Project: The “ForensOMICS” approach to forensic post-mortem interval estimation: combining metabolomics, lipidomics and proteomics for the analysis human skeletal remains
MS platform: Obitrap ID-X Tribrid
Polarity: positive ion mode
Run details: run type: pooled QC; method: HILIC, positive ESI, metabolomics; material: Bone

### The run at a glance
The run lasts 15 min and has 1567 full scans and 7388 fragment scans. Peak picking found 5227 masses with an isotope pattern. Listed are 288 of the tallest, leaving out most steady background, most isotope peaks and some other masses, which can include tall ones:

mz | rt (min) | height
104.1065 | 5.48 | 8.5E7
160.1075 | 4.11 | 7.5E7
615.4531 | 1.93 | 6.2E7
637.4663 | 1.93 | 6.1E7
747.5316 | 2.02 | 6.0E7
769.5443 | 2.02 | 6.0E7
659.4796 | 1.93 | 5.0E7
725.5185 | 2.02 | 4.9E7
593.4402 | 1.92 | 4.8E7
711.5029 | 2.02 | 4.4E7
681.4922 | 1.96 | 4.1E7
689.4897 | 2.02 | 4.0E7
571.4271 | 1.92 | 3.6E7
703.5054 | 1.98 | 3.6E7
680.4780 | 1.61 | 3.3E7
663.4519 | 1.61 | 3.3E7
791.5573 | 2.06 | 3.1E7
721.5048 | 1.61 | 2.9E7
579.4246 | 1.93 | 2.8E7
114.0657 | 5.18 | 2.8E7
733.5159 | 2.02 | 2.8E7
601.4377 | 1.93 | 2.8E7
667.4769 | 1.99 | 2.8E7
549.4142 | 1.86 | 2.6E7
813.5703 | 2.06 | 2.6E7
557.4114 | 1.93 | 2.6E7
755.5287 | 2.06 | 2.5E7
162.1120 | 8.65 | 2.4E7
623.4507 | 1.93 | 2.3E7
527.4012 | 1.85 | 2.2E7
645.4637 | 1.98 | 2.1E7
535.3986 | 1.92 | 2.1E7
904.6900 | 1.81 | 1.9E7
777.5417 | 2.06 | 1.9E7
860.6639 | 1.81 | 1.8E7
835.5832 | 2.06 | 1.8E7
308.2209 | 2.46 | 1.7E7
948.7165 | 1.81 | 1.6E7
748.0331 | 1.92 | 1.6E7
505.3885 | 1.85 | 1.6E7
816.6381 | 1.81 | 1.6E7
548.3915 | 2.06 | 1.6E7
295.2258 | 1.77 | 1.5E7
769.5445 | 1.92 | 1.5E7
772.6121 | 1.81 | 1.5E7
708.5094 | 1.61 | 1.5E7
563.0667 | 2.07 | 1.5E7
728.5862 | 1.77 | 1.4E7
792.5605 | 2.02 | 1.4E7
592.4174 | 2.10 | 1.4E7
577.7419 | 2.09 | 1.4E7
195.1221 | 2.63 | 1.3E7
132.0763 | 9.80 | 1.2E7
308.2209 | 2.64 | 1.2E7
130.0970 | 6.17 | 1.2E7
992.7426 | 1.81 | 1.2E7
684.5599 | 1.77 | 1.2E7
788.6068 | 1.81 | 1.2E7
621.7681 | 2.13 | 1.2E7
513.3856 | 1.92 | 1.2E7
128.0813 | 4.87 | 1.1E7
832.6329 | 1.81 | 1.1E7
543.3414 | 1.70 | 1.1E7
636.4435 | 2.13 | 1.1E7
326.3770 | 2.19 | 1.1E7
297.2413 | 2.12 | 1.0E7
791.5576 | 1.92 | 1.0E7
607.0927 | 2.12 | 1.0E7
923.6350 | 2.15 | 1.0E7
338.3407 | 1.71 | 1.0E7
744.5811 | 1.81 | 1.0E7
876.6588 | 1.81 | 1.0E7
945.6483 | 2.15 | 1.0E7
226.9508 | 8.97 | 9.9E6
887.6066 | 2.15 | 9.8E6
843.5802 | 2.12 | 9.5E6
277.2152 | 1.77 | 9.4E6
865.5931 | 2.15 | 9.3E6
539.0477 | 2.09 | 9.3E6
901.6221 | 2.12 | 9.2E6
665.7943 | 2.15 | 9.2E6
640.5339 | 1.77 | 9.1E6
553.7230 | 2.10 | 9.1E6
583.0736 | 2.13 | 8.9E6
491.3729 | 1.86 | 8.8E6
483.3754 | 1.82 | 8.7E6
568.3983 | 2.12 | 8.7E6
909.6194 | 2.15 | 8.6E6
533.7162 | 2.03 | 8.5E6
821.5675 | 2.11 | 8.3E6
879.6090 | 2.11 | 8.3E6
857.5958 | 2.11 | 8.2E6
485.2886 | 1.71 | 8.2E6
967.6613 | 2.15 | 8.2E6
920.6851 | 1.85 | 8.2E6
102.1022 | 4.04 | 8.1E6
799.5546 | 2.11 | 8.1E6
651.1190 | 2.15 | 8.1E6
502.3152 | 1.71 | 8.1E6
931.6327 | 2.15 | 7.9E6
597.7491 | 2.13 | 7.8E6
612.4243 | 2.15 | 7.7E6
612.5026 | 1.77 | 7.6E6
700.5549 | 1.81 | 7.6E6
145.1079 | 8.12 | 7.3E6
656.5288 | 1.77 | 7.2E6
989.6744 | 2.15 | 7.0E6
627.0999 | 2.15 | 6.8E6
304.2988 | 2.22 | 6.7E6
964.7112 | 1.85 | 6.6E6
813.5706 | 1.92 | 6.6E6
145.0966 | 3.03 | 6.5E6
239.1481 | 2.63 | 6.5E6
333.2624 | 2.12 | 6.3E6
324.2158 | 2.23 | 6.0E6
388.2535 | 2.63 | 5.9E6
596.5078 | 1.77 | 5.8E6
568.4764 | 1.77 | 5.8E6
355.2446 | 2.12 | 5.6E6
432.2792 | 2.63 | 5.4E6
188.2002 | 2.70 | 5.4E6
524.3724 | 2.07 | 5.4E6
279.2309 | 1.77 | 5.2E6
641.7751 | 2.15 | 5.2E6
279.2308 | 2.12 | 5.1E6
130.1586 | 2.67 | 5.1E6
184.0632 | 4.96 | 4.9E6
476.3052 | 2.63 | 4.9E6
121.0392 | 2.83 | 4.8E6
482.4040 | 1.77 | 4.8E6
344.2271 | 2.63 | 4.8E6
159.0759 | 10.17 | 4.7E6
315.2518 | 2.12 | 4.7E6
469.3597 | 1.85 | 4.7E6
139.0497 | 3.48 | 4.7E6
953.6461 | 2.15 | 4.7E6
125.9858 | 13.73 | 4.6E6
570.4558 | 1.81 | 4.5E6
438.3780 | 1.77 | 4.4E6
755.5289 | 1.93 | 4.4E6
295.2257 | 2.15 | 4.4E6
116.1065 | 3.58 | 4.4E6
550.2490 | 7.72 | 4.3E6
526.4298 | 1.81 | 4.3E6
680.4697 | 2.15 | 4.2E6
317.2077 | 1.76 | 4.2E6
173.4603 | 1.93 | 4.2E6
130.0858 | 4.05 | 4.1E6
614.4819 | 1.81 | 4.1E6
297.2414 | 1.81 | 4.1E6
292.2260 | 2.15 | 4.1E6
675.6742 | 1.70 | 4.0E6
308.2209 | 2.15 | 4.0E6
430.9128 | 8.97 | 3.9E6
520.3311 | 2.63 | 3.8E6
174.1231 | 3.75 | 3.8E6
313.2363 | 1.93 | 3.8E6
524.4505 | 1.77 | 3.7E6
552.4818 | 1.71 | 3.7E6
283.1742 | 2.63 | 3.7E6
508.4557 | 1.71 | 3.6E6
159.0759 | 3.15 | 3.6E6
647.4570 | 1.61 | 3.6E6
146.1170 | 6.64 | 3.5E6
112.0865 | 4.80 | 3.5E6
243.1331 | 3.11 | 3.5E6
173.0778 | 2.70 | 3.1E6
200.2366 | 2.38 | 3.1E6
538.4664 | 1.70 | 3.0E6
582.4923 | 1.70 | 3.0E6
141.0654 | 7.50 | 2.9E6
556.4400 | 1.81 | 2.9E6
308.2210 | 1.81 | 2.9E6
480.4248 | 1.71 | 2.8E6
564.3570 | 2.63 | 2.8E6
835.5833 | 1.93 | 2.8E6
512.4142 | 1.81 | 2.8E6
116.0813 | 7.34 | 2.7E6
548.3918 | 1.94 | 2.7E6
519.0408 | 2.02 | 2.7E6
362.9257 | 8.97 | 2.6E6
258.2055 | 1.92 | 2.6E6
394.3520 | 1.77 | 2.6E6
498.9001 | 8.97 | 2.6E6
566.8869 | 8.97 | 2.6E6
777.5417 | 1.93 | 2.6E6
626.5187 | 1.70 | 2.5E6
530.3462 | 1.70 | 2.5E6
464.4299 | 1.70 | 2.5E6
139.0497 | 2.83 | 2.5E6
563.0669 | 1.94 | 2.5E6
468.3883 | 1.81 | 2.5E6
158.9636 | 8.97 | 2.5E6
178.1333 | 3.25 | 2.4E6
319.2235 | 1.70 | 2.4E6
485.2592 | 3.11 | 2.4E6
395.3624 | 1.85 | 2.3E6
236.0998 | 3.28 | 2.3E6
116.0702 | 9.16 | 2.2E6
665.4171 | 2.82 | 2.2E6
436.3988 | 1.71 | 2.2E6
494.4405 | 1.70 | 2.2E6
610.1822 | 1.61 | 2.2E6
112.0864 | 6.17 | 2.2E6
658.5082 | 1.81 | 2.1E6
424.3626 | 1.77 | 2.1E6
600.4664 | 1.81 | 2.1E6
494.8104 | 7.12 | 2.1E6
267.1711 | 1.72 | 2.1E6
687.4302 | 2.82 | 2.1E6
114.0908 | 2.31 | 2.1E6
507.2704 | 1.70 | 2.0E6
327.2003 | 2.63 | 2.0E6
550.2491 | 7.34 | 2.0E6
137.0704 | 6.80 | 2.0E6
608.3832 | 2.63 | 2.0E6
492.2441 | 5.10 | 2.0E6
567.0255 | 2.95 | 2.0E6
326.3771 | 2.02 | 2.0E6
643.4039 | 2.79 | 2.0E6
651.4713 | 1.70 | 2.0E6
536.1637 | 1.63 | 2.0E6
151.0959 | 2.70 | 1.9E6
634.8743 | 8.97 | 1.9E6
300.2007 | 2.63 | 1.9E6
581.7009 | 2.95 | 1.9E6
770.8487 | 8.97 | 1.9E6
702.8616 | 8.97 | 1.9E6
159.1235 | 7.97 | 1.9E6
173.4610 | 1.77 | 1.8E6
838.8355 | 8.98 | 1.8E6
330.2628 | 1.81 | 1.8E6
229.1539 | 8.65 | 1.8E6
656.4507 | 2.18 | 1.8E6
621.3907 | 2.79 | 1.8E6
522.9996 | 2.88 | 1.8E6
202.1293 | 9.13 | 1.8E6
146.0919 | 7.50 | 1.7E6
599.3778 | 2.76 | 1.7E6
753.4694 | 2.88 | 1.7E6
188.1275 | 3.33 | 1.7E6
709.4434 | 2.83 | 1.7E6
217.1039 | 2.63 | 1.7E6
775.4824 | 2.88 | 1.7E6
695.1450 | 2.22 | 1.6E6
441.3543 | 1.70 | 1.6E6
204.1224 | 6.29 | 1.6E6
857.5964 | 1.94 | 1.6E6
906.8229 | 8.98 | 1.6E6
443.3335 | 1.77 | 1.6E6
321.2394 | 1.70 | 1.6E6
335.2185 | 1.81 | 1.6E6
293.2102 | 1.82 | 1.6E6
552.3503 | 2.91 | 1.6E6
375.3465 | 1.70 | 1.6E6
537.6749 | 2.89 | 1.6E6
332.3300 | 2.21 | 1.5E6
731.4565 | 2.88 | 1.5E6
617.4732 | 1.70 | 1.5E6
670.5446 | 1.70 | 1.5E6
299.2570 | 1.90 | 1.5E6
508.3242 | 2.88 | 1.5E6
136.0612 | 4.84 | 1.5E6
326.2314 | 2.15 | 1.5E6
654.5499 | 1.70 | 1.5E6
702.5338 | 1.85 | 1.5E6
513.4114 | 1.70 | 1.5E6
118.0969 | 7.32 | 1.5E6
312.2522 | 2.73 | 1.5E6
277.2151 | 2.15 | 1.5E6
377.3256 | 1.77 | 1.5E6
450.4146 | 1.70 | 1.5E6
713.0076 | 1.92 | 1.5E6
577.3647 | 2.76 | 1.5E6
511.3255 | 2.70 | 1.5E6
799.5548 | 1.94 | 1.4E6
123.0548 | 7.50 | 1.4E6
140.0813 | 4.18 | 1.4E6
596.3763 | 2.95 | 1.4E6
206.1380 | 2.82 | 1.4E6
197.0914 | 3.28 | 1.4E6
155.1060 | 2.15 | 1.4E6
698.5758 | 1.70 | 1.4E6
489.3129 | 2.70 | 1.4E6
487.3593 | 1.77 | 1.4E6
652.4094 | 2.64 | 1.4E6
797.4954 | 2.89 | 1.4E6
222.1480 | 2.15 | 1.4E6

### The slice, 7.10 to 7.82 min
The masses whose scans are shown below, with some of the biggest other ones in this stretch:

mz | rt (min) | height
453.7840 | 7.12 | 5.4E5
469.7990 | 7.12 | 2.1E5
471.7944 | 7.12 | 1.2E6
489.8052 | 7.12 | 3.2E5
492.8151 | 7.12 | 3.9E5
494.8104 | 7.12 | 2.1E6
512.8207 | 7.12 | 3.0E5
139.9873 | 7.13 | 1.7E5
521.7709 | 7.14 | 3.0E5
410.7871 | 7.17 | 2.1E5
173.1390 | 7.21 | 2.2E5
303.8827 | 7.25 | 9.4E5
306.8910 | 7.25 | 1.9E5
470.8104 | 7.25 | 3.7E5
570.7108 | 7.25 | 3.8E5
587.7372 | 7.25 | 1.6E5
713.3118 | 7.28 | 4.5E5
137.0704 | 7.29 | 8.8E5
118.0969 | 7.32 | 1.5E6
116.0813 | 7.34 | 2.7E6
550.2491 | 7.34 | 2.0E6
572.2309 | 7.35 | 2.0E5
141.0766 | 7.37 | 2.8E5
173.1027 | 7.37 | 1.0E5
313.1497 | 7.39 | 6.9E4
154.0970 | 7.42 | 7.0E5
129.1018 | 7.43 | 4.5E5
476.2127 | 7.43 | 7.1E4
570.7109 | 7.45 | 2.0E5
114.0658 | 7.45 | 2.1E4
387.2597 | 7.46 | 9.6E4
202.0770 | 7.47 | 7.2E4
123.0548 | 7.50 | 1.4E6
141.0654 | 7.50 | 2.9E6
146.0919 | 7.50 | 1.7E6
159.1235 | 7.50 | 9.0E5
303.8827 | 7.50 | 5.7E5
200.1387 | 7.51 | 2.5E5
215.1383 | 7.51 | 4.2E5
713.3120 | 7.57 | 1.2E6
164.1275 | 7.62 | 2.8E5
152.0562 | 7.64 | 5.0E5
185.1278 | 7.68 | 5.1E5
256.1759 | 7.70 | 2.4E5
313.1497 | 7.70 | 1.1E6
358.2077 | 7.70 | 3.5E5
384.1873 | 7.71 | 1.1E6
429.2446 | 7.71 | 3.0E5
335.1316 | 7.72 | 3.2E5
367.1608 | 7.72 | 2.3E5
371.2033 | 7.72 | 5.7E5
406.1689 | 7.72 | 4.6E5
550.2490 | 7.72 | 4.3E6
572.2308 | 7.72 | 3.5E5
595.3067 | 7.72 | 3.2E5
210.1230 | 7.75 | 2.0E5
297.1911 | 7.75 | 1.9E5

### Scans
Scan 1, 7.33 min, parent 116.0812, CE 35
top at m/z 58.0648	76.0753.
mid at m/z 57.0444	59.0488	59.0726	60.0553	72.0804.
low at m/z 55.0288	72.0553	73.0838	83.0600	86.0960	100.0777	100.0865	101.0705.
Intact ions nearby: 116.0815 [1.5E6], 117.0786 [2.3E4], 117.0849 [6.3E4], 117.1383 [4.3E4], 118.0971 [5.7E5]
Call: C4H10N3O+; most likely C4H9N3O as [M+H]+. No structure assigned. A better scan would help confirm this.
Annotated peaks: 57.0444 C2H5N2+ (loss of C2H5NO); 58.0648 C3H8N+ (loss of CH2N2O); 59.0488 C3H7O+ (loss of CH3N3); 76.0753 C3H10NO+ (loss of CN2)

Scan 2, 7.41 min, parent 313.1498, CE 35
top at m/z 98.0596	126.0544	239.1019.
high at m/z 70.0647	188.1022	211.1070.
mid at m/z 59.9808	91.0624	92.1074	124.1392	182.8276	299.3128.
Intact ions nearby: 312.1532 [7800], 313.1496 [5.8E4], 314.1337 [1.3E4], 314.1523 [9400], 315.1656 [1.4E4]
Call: C13H21N4O5+; most likely C13H20N4O5 as [M+H]+. No structure assigned.
Ranked candidates for C13H20N4O5 [M+H]+: NC(=O)CNC(=O)C1CC(O)CN1C(=O)C1CCCN1C=O (in silico) 0.20; something else 0.80
Annotated peaks: 70.0647 C4H8N+; 98.0596 C5H8NO+; 126.0544 C6H8NO2+ (loss of C7H13N3O3); 188.1022 C7H14N3O3+ (loss of C6H7NO2); 211.1070 C10H15N2O3+ (loss of C3H6N2O2); 239.1019 C11H15N2O4+ (loss of C2H6N2O)

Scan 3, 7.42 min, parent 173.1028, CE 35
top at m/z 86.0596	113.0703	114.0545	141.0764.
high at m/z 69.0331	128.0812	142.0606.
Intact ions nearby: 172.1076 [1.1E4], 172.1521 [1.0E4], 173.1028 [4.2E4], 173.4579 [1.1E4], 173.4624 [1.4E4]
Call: C6H13N4O2+; most likely C6H12N4O2 as [M+H]+. No structure assigned.
Annotated peaks: 69.0331 C4H5O+ (loss of C2H8N4O); 86.0596 C4H8NO+ (loss of C2H5N3O); 113.0703 C5H9N2O+ (loss of CH4N2O); 114.0545 C5H8NO2+ (loss of CH5N3); 128.0812 C5H10N3O+ (loss of CH3NO); 141.0764 C5H9N4O+ (loss of CH4O); 142.0606 C5H8N3O2+ (loss of CH5N)

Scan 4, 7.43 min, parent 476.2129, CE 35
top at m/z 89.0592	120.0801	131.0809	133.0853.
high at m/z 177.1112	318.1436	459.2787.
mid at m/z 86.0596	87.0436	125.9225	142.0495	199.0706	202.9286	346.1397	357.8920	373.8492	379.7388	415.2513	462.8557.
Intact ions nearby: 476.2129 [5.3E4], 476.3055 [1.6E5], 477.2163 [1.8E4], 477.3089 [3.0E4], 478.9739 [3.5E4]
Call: Best ion formula, uncertain: C22H30N5O7+. The spectrum may be mixed.
Annotated peaks: 86.0596 C4H8NO+; 87.0436 C4H7O2+; 89.0592 C4H9O2+; 120.0801 C8H10N+; 131.0809 C5H11N2O2+; 133.0853 C6H13O3+; 142.0495 C6H8NO3+; 177.1112 C8H17O4+; 199.0706 C8H11N2O4+; 318.1436 C16H20N3O4+ (loss of C6H10N2O3)

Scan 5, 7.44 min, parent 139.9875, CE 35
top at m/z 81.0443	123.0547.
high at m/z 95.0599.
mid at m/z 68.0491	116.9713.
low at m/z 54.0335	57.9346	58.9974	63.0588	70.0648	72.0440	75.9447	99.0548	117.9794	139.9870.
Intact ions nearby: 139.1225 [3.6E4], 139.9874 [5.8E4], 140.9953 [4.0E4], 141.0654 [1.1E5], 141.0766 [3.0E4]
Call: Reads as inorganic or metal-containing ion. A better scan would help confirm this.

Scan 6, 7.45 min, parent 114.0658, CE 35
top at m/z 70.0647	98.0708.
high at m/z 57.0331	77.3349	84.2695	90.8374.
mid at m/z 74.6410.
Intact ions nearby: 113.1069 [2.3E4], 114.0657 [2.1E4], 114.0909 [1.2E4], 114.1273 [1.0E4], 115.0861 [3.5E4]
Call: C4H8N3O+; most likely C4H7N3O as [M+H]+. No structure assigned. The spectrum may be mixed.

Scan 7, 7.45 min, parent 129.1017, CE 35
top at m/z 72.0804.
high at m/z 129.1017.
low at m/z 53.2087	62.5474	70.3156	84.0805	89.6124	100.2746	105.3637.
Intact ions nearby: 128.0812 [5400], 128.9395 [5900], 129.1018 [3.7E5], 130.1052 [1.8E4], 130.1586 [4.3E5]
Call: C6H13N2O+; most likely C6H12N2O as [M+H]+. No structure assigned.
Ranked candidates for C6H12N2O [M+H]+: 2-amino-1-pyrrolidin-1-ylethanone, NCC(=O)N1CCCC1 0.32; something else 0.68
Annotated peaks: 72.0804 C4H10N+ (loss of C2H3NO); 129.1017 C6H13N2O+ (precursor)

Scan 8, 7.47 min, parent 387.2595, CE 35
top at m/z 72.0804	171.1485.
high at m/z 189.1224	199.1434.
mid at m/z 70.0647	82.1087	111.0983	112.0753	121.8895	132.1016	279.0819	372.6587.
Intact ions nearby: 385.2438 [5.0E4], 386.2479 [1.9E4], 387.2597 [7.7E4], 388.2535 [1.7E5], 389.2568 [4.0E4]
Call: C18H35N4O5+; most likely C18H34N4O5 as [M+H]+. No structure assigned.
Annotated peaks: 70.0647 C4H8N+; 72.0804 C4H10N+; 112.0753 C6H10NO+; 132.1016 C6H14NO2+; 171.1485 C9H19N2O+; 189.1224 C8H17N2O3+ (loss of C10H18N2O2); 199.1434 C10H19N2O2+ (loss of C8H16N2O3)

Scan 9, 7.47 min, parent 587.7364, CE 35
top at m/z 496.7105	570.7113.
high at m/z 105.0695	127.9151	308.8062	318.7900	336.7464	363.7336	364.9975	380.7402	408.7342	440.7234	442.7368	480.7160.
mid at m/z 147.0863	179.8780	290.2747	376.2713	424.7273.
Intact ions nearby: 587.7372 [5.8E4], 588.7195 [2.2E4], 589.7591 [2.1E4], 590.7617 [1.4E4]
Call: Reads as inorganic or metal-containing ion.

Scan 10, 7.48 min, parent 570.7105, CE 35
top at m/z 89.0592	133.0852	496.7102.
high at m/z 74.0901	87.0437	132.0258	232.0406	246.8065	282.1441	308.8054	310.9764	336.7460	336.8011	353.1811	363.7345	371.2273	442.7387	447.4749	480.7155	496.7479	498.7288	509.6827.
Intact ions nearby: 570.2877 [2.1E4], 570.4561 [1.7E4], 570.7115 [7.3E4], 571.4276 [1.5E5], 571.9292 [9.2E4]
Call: Reads as inorganic or metal-containing ion. A better scan would help confirm this.

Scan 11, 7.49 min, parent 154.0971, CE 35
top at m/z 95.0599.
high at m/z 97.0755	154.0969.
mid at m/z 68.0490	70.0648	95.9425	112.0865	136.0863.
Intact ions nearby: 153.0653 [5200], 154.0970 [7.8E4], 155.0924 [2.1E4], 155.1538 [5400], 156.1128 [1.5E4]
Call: C7H12N3O+; most likely C7H11N3O as [M+H]+. No structure assigned.
Annotated peaks: 68.0490 C4H6N+ (loss of C3H6N2O); 70.0648 C4H8N+ (loss of C3H4N2O); 95.0599 C5H7N2+ (loss of C2H5NO); 97.0755 C5H9N2+ (loss of C2H3NO); 112.0865 C5H10N3+ (loss of C2H2O); 136.0863 C7H10N3+ (loss of H2O); 154.0969 C7H12N3O+ (precursor)

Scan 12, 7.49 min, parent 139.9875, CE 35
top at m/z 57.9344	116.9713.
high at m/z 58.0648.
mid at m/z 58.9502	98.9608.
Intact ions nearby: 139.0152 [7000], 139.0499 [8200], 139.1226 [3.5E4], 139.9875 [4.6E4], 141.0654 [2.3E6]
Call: Reads as inorganic or metal-containing ion. A better scan would help confirm this.

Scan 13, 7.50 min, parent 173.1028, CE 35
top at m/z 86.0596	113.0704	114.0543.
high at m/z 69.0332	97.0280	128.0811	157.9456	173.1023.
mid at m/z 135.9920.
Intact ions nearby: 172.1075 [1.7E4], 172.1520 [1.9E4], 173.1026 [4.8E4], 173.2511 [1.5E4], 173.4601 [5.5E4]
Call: C6H13N4O2+; most likely C6H12N4O2 as [M+H]+. No structure assigned.
Ranked candidates for C6H12N4O2 [M+H]+: N=C(N)NCCCC(=O)C(N)=O (in silico) 0.14; something else 0.86
Annotated peaks: 69.0332 C4H5O+ (loss of C2H8N4O); 86.0596 C4H8NO+ (loss of C2H5N3O); 113.0704 C5H9N2O+ (loss of CH4N2O); 114.0543 C5H8NO2+ (loss of CH5N3); 128.0811 C5H10N3O+ (loss of CH3NO); 173.1023 C6H13N4O2+ (precursor)

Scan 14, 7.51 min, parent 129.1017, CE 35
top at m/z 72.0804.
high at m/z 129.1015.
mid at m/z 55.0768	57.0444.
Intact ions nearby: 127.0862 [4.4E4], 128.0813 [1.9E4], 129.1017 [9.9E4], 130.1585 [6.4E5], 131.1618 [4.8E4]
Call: C6H13N2O+; most likely C6H12N2O as [M+H]+. No structure assigned.
Ranked candidates for C6H12N2O [M+H]+: 2-amino-1-pyrrolidin-1-ylethanone, NCC(=O)N1CCCC1 0.14; something else 0.86
Annotated peaks: 57.0444 C2H5N2+ (loss of C4H8O); 72.0804 C4H10N+ (loss of C2H3NO); 129.1015 C6H13N2O+ (precursor)

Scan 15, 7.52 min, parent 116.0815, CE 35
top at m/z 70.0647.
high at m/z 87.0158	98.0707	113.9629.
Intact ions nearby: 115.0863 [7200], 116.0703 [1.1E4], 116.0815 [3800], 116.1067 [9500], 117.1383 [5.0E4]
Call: C4H10N3O+; most likely C4H9N3O as [M+H]+. No structure assigned. The spectrum may be mixed.

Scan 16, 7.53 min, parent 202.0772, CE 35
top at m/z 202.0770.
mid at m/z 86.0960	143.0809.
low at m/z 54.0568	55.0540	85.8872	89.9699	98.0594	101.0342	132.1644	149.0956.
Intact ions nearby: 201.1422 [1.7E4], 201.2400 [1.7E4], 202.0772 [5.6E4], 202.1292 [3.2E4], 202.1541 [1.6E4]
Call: No confident formula. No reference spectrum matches. The spectrum may be mixed.

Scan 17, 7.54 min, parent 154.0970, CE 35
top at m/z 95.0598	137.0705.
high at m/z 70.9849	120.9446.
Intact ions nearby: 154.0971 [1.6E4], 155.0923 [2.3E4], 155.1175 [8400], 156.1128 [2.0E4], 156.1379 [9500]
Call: C7H12N3O+; most likely C7H11N3O as [M+H]+. No structure assigned.
Ranked candidates for C7H11N3O [M+H]+: 1-[4-(2-aminoethyl)imidazol-1-yl]ethanone, CC(=O)n1cnc(CCN)c1 0.26; 3-(1H-imidazol-5-yl)butanamide, CC(CC(N)=O)c1cnc[nH]1 0.04; N-Acetylhistamine, CC(=O)NCCc1c[nH]cn1 0.03; NCCN(C=O)c1cc[nH]c1 (in silico) 0.03; something else 0.64
Annotated peaks: 95.0598 C5H7N2+ (loss of C2H5NO); 137.0705 C7H9N2O+ (loss of NH3)

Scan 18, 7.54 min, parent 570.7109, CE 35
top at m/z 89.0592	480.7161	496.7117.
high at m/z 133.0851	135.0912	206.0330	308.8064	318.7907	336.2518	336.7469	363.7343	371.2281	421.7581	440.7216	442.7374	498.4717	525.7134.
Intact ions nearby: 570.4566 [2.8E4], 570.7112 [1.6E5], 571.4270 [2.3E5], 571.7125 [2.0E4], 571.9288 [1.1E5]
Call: Reads as inorganic or metal-containing ion.

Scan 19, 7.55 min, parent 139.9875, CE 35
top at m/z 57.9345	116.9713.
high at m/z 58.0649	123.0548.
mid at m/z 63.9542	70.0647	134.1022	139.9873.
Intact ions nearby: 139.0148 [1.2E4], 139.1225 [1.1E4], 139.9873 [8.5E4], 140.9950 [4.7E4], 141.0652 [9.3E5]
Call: No confident formula. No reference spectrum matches.

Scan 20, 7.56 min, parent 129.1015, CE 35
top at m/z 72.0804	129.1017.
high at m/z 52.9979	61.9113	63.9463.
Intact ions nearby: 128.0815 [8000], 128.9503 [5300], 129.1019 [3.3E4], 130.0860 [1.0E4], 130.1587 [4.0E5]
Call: C6H13N2O+; most likely C6H12N2O as [M+H]+. No structure assigned. A better scan would help confirm this.
Ranked candidates for C6H12N2O [M+H]+: 2-amino-1-pyrrolidin-1-ylethanone, NCC(=O)N1CCCC1 0.12; something else 0.88
Annotated peaks: 72.0804 C4H10N+ (loss of C2H3NO); 129.1017 C6H13N2O+ (precursor)

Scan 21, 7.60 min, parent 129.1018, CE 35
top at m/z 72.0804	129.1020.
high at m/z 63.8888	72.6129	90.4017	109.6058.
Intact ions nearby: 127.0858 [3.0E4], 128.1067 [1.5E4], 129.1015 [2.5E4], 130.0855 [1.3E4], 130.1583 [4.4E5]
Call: Ion formula C6H13N2O+; adduct and structure open. A better scan would help confirm this.

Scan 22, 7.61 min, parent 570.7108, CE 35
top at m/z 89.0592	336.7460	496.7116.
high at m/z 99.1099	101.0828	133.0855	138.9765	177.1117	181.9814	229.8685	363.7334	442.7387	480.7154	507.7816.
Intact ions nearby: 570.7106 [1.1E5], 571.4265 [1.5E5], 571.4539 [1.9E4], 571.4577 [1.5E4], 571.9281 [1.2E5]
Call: Reads as inorganic or metal-containing ion. A better scan would help confirm this.

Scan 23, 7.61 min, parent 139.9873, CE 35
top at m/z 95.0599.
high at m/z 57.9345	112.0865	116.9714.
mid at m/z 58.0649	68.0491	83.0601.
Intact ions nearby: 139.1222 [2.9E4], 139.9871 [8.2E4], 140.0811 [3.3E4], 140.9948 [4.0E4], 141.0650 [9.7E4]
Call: Reads as inorganic or metal-containing ion. A better scan would help confirm this.

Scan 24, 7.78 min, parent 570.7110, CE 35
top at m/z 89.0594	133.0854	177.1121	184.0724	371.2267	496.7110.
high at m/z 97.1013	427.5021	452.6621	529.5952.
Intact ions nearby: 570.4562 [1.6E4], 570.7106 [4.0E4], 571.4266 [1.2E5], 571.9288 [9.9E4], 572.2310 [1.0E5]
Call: Reads as inorganic or metal-containing ion. A better scan would help confirm this.

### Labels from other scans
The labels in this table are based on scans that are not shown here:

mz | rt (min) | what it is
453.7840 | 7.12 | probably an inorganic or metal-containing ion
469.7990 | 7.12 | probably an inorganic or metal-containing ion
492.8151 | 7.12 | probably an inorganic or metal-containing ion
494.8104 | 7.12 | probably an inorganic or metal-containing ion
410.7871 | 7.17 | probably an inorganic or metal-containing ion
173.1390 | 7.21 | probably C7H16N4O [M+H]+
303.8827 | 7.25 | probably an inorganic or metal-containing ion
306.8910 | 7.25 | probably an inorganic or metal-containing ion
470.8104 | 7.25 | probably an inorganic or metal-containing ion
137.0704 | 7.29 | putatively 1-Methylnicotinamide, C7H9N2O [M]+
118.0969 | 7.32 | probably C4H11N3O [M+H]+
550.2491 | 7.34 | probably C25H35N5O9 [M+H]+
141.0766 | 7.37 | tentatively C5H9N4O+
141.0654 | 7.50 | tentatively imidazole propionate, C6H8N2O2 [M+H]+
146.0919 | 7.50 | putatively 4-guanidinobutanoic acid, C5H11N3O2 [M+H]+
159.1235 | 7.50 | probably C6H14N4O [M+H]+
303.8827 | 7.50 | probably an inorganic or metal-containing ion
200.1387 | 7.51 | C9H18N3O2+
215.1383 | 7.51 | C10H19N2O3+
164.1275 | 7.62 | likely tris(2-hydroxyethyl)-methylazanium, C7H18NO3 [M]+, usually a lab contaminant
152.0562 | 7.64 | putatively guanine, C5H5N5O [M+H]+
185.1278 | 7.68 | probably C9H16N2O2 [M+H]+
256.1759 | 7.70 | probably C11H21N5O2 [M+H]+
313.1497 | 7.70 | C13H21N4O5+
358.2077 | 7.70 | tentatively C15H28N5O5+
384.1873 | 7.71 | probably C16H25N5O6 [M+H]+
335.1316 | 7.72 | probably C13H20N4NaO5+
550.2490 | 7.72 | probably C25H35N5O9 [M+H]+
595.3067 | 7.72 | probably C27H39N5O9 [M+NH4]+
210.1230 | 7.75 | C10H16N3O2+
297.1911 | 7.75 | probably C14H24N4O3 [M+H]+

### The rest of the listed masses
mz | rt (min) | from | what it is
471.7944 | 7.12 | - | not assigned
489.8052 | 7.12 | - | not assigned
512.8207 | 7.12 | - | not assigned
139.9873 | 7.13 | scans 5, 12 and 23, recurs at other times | probably an inorganic or metal-containing ion (perhaps background, or a peak's tail)
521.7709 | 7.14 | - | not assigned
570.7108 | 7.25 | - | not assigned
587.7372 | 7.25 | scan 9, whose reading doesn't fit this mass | not assigned
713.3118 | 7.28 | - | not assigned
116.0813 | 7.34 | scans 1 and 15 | probably C4H9N3O [M+H]+
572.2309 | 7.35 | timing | probably [M+Na]+ of the molecule that gives 550.2491 (C25H35N5O9)
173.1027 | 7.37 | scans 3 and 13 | probably C6H12N4O2 [M+H]+
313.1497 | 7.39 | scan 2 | probably C13H20N4O5 [M+H]+
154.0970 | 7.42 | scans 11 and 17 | probably C7H11N3O [M+H]+
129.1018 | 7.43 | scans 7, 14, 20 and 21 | probably C6H12N2O [M+H]+
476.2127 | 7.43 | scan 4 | tentatively C22H30N5O7+ (the spectrum may be mixed)
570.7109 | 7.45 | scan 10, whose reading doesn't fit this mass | not assigned
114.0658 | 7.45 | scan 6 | probably C4H7N3O [M+H]+ (the spectrum may be mixed)
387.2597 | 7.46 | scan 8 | probably C18H34N4O5 [M+H]+
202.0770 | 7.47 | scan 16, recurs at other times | not assigned (perhaps background, or a peak's tail)
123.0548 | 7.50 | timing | probably [M+H-H2O]+ of the molecule that gives 141.0654 (tentatively imidazole propionate)
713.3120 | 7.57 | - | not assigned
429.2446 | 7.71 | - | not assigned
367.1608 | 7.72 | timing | probably [M+H-NH3]+ of the molecule that gives 384.1873 (C16H25N5O6)
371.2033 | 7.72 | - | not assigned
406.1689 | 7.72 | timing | probably [M+Na]+ of the molecule that gives 384.1873 (C16H25N5O6)
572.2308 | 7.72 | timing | probably [M+Na]+ of the molecule that gives 550.2490 (C25H35N5O9)

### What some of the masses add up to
- At 7.34 min, 2 masses probably come from one molecule, C25H35N5O9: 550.2491 [M+H]+ and 572.2309 [M+Na]+.
- At 7.50 min, 2 masses probably come from one molecule, tentatively imidazole propionate (C6H8N2O2): 141.0654 [M+H]+ and 123.0548 [M+H-H2O]+.
- At 7.71 min, 3 masses probably come from one molecule, C16H25N5O6: 384.1873 [M+H]+, 406.1689 [M+Na]+ and 367.1608 [M+H-NH3]+.
- At 7.72 min, 2 masses probably come from one molecule, C25H35N5O9: 550.2490 [M+H]+ and 572.2308 [M+Na]+.